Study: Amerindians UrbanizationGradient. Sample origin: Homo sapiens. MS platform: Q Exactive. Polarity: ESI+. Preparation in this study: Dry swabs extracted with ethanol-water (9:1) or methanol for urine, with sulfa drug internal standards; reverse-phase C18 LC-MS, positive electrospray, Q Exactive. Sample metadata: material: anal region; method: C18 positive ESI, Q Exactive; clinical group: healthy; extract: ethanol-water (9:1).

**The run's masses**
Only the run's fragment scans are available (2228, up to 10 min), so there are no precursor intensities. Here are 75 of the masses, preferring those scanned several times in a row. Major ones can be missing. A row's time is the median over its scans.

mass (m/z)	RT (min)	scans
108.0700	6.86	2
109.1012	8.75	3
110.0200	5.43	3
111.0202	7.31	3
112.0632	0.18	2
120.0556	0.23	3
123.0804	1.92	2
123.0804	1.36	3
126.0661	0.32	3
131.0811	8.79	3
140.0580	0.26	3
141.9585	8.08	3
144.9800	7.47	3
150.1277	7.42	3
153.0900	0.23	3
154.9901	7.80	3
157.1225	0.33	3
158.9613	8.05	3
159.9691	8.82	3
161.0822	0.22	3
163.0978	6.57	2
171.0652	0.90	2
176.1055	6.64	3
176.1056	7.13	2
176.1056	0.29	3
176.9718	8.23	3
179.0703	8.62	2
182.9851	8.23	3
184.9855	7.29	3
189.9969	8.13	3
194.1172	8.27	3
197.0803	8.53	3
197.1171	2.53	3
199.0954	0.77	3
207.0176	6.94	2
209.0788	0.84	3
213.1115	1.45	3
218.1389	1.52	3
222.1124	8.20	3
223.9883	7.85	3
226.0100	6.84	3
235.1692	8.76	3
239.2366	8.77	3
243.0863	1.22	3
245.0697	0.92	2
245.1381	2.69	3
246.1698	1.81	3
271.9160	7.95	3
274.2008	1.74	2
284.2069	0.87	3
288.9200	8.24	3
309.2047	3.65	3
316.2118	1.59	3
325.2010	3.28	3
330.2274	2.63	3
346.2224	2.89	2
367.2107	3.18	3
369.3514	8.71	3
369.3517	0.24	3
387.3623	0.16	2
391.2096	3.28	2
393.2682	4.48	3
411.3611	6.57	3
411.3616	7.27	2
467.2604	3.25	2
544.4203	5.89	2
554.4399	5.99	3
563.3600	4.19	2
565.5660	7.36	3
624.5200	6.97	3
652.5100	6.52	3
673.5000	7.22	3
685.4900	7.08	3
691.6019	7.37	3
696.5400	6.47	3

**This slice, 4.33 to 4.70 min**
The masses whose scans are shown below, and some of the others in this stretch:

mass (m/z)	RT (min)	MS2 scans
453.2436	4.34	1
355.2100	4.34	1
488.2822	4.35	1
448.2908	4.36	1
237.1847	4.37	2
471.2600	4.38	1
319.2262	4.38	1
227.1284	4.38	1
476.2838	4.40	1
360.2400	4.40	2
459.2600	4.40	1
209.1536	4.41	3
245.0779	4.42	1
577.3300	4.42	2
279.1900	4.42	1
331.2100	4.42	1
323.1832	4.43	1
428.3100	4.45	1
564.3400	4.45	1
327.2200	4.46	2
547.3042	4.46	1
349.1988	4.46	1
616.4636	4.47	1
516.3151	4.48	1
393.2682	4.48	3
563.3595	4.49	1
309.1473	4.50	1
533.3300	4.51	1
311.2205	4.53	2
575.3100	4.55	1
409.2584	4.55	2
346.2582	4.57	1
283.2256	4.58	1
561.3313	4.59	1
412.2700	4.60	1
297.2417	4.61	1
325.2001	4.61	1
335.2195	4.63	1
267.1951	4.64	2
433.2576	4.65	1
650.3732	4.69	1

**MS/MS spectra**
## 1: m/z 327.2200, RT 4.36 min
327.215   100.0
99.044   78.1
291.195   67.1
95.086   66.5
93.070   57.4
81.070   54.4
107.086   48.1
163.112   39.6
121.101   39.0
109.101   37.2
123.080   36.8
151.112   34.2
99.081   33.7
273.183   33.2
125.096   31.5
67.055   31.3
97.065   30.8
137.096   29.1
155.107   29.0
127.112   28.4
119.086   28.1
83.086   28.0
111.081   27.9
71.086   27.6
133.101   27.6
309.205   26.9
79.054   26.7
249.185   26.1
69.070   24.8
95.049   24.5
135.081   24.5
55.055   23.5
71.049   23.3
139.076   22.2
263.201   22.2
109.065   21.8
By mass alone: 107.086 C8H11+, 99.044 C5H7O2+, 95.086 C7H11+, 93.070 C7H9+, 81.070 C6H9+.

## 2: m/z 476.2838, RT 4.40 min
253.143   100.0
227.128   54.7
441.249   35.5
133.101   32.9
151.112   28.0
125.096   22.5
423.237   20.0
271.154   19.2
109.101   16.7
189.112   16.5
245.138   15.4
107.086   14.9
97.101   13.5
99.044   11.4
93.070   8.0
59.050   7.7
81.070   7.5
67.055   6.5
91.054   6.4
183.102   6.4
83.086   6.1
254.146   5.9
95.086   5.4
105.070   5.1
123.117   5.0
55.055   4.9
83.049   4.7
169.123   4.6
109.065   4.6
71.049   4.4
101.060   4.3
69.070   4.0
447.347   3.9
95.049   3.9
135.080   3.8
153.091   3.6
Mass differences fit H2O + NH3 to 441.249. Ion C23H42NO9+, likely [M+NH4]+ of C23H38O9; structure open. This scan alone may not settle the call. (p = 0.71)

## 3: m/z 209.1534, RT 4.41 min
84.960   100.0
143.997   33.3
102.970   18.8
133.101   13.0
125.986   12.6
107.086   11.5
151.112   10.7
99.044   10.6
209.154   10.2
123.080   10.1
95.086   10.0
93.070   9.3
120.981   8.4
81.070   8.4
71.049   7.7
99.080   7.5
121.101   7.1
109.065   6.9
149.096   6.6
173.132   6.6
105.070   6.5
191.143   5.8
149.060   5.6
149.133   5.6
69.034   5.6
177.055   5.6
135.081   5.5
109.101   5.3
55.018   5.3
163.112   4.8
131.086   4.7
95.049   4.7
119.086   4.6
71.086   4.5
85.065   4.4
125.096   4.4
Ion formula C13H21O2+; adduct and structure open. This scan alone may not settle the call. Some main peaks are unassigned, so the spectrum may be mixed.

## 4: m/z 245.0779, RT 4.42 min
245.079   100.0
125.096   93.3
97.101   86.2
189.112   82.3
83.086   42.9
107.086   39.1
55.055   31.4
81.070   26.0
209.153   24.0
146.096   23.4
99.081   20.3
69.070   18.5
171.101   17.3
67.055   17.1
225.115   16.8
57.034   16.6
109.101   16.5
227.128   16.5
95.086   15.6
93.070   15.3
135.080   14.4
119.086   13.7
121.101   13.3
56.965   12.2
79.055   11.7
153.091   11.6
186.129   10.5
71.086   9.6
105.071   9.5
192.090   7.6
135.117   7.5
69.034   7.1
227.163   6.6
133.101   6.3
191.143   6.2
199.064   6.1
Ion formula probably C12H14NaO4+. This scan alone may not settle the call. (p = 0.84)

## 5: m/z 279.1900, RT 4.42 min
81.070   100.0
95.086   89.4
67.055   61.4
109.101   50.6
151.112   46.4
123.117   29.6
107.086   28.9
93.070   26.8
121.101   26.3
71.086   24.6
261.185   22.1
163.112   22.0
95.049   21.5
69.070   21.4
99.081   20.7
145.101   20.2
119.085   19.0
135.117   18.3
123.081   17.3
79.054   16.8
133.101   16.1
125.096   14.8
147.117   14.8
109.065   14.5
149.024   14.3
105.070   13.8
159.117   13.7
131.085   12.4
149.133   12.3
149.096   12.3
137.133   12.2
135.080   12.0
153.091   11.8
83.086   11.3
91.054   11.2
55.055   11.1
By mass alone: 123.117 C9H15+, 109.101 C8H13+, 95.086 C7H11+, 81.070 C6H9+, 67.055 C5H7+. Tentative formulas, best first: C12H27N2O5+, score 0.10.

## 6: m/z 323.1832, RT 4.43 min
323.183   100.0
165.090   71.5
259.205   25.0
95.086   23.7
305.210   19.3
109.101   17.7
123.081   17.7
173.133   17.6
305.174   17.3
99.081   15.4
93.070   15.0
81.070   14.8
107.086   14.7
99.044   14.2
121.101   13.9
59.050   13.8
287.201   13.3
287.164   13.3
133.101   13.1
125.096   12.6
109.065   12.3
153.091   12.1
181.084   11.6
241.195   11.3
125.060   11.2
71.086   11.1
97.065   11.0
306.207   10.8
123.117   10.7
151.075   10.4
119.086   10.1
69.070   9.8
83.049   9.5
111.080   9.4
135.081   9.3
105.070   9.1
By mass alone: 173.133 C13H17+, 109.101 C8H13+, 99.081 C6H11O+, 95.086 C7H11+, 93.070 C7H9+.

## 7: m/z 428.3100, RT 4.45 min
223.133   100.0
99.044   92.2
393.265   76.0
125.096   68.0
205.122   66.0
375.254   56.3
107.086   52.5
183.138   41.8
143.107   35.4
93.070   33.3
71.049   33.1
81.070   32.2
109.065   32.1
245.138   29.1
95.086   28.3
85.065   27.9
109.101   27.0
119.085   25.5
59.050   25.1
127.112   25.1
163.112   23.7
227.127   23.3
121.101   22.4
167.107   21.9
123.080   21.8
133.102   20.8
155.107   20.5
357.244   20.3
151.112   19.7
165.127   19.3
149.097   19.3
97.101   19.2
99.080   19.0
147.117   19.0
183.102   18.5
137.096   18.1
By mass alone: 143.107 C8H15O2+, 107.086 C8H11+, 93.070 C7H9+, 81.070 C6H9+, 71.049 C4H7O+.

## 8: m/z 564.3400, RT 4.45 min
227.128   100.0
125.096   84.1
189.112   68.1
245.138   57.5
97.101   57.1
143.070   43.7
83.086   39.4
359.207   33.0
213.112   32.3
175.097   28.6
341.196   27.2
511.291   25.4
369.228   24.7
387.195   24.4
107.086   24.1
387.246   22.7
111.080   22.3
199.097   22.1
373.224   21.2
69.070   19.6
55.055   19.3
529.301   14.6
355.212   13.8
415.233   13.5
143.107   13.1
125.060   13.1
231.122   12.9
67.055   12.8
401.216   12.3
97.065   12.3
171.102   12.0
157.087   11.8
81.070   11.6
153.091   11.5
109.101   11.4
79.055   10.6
Ion formula probably C27H50NO11+.

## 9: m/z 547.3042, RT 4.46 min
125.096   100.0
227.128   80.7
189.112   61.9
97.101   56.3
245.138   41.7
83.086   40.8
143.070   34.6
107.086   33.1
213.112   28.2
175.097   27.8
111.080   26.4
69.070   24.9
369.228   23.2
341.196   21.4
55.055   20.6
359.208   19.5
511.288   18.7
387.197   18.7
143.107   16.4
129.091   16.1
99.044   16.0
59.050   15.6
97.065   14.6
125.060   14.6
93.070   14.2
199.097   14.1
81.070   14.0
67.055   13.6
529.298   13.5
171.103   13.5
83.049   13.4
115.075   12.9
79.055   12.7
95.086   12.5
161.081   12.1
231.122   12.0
By mass alone: 107.086 C8H11+, 97.101 C7H13+, 83.086 C6H11+, 69.070 C5H9+, 55.055 C4H7+. Tentative formulas, best first: C34H43O6+, score 0.60; C26H47N2O8S+, score 0.35.

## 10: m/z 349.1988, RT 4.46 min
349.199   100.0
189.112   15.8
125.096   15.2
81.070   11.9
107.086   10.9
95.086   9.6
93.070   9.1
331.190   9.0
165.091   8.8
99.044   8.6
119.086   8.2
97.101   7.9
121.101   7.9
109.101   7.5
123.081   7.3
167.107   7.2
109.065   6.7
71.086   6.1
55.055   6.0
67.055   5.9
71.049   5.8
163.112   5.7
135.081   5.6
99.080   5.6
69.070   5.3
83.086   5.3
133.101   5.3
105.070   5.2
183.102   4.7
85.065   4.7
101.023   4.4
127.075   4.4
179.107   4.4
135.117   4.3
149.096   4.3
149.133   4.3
Ion formula C20H29O5+; adduct and structure open. This scan alone may not settle the call. (p = 0.98)

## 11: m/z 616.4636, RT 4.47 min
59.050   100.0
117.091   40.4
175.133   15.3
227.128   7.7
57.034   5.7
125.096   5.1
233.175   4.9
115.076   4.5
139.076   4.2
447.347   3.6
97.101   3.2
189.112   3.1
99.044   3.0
[M+NH4]+ of C30H62O11, probably PPG (10), CC(O)COC(C)COC(C)COC(C)COC(C)COC(C)COC(C)COC(C)COC(C)COC(C)CO. (p = 0.78). Class: Organooxygen compounds.
Chance of each structure for C30H62O11 [M+NH4]+: PPG (10), CC(O)COC(C)COC(C)COC(C)COC(C)COC(C)COC(C)COC(C)COC(C)COC(C)CO: 78%; CC(O)COC(C)COC(C)COC(C)COC(C)COCC(C)OCC(C)OCC(C)OCC(C)OCC(C)O: 6%; something else: 16%

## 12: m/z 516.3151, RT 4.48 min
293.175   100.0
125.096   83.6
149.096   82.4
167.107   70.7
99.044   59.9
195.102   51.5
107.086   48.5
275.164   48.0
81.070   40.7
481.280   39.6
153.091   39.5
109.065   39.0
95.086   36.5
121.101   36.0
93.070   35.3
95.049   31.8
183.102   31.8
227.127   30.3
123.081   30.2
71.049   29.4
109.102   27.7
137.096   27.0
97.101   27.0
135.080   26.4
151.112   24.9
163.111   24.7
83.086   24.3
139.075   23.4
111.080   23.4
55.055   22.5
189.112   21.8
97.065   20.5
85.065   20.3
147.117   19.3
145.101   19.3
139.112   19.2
Mass differences fit H2O + NH3 to 481.280. Ion formula probably C26H46NO9+. (p = 0.51).
Chance of each structure for C26H42O9 [M+NH4]+: Pseudomonic acid D, CC(=CC(=O)OCCCCC=CCCC(=O)O)CC1OCC(CC2OC2C(C)C(C)O)C(O)C1O: 43%; something else: 57%

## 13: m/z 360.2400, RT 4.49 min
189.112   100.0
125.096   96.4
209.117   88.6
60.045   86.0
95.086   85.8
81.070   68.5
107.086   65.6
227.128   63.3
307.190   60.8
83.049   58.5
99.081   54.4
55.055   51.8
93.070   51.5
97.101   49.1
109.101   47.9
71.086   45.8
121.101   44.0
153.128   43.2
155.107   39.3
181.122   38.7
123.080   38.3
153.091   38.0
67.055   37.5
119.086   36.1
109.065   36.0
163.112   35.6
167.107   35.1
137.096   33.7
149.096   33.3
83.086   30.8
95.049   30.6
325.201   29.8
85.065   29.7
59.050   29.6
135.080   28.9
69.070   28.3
Ion formula probably C18H34NO6+. (p = 0.81)

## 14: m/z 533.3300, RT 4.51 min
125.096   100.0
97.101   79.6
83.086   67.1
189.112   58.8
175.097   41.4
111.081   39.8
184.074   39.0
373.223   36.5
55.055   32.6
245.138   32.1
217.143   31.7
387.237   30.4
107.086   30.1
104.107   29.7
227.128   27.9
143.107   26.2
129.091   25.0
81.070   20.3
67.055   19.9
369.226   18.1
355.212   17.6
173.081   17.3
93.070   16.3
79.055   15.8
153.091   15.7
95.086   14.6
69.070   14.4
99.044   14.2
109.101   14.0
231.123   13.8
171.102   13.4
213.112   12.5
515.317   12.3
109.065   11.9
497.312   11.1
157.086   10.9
By mass alone: 111.081 C7H11O+, 107.086 C8H11+, 97.101 C7H13+, 83.086 C6H11+, 55.055 C4H7+.

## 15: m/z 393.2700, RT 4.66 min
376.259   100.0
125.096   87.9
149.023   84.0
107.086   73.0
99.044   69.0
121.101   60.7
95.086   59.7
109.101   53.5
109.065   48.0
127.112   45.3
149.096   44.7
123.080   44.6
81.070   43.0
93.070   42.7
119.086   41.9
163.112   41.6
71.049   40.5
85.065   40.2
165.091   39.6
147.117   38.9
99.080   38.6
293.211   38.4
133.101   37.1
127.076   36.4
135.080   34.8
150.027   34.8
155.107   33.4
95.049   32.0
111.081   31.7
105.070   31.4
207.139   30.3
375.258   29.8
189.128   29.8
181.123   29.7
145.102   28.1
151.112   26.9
By mass alone: 109.101 C8H13+, 109.065 C7H9O+, 107.086 C8H11+, 99.044 C5H7O2+, 95.086 C7H11+.

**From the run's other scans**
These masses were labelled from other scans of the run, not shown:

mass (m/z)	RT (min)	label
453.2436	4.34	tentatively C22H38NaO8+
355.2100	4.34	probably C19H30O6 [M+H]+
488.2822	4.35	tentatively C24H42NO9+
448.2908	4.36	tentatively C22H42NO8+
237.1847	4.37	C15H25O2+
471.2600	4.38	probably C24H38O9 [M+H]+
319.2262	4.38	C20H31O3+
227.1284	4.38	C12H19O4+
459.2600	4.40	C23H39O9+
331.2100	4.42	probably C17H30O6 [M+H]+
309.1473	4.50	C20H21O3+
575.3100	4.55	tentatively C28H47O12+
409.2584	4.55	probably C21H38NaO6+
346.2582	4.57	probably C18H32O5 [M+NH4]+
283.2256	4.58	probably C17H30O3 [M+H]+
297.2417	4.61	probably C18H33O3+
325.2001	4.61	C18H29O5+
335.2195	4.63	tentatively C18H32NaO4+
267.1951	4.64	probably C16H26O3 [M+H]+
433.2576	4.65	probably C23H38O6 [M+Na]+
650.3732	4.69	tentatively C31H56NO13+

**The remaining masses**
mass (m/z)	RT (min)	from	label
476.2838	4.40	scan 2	probably C23H38O9 [M+NH4]+
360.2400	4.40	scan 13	tentatively C18H34NO6+
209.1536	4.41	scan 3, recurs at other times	probably C13H21O2+ (the spectrum may be mixed) (perhaps background, or a peak's tail)
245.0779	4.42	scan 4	tentatively C12H14NaO4+
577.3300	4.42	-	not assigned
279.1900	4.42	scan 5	not assigned
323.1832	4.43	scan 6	not assigned
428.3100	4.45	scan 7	not assigned
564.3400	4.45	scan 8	tentatively C27H50NO11+
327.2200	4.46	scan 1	not assigned
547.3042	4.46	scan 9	not assigned
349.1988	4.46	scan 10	probably C20H29O5+
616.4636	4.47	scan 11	likely PPG (10), C30H62O11 [M+NH4]+, usually a lab contaminant
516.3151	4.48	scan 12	tentatively C26H46NO9+
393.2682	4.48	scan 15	not assigned
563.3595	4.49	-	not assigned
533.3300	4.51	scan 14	not assigned
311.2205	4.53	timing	probably [M+H-H2O]+ of the molecule that gives 346.2582 (C18H32O5)
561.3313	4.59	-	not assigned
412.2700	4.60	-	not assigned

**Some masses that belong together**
- At 4.57 min, 2 masses probably come from one molecule, C18H32O5: 346.2582 [M+NH4]+ and 311.2205 [M+H-H2O]+.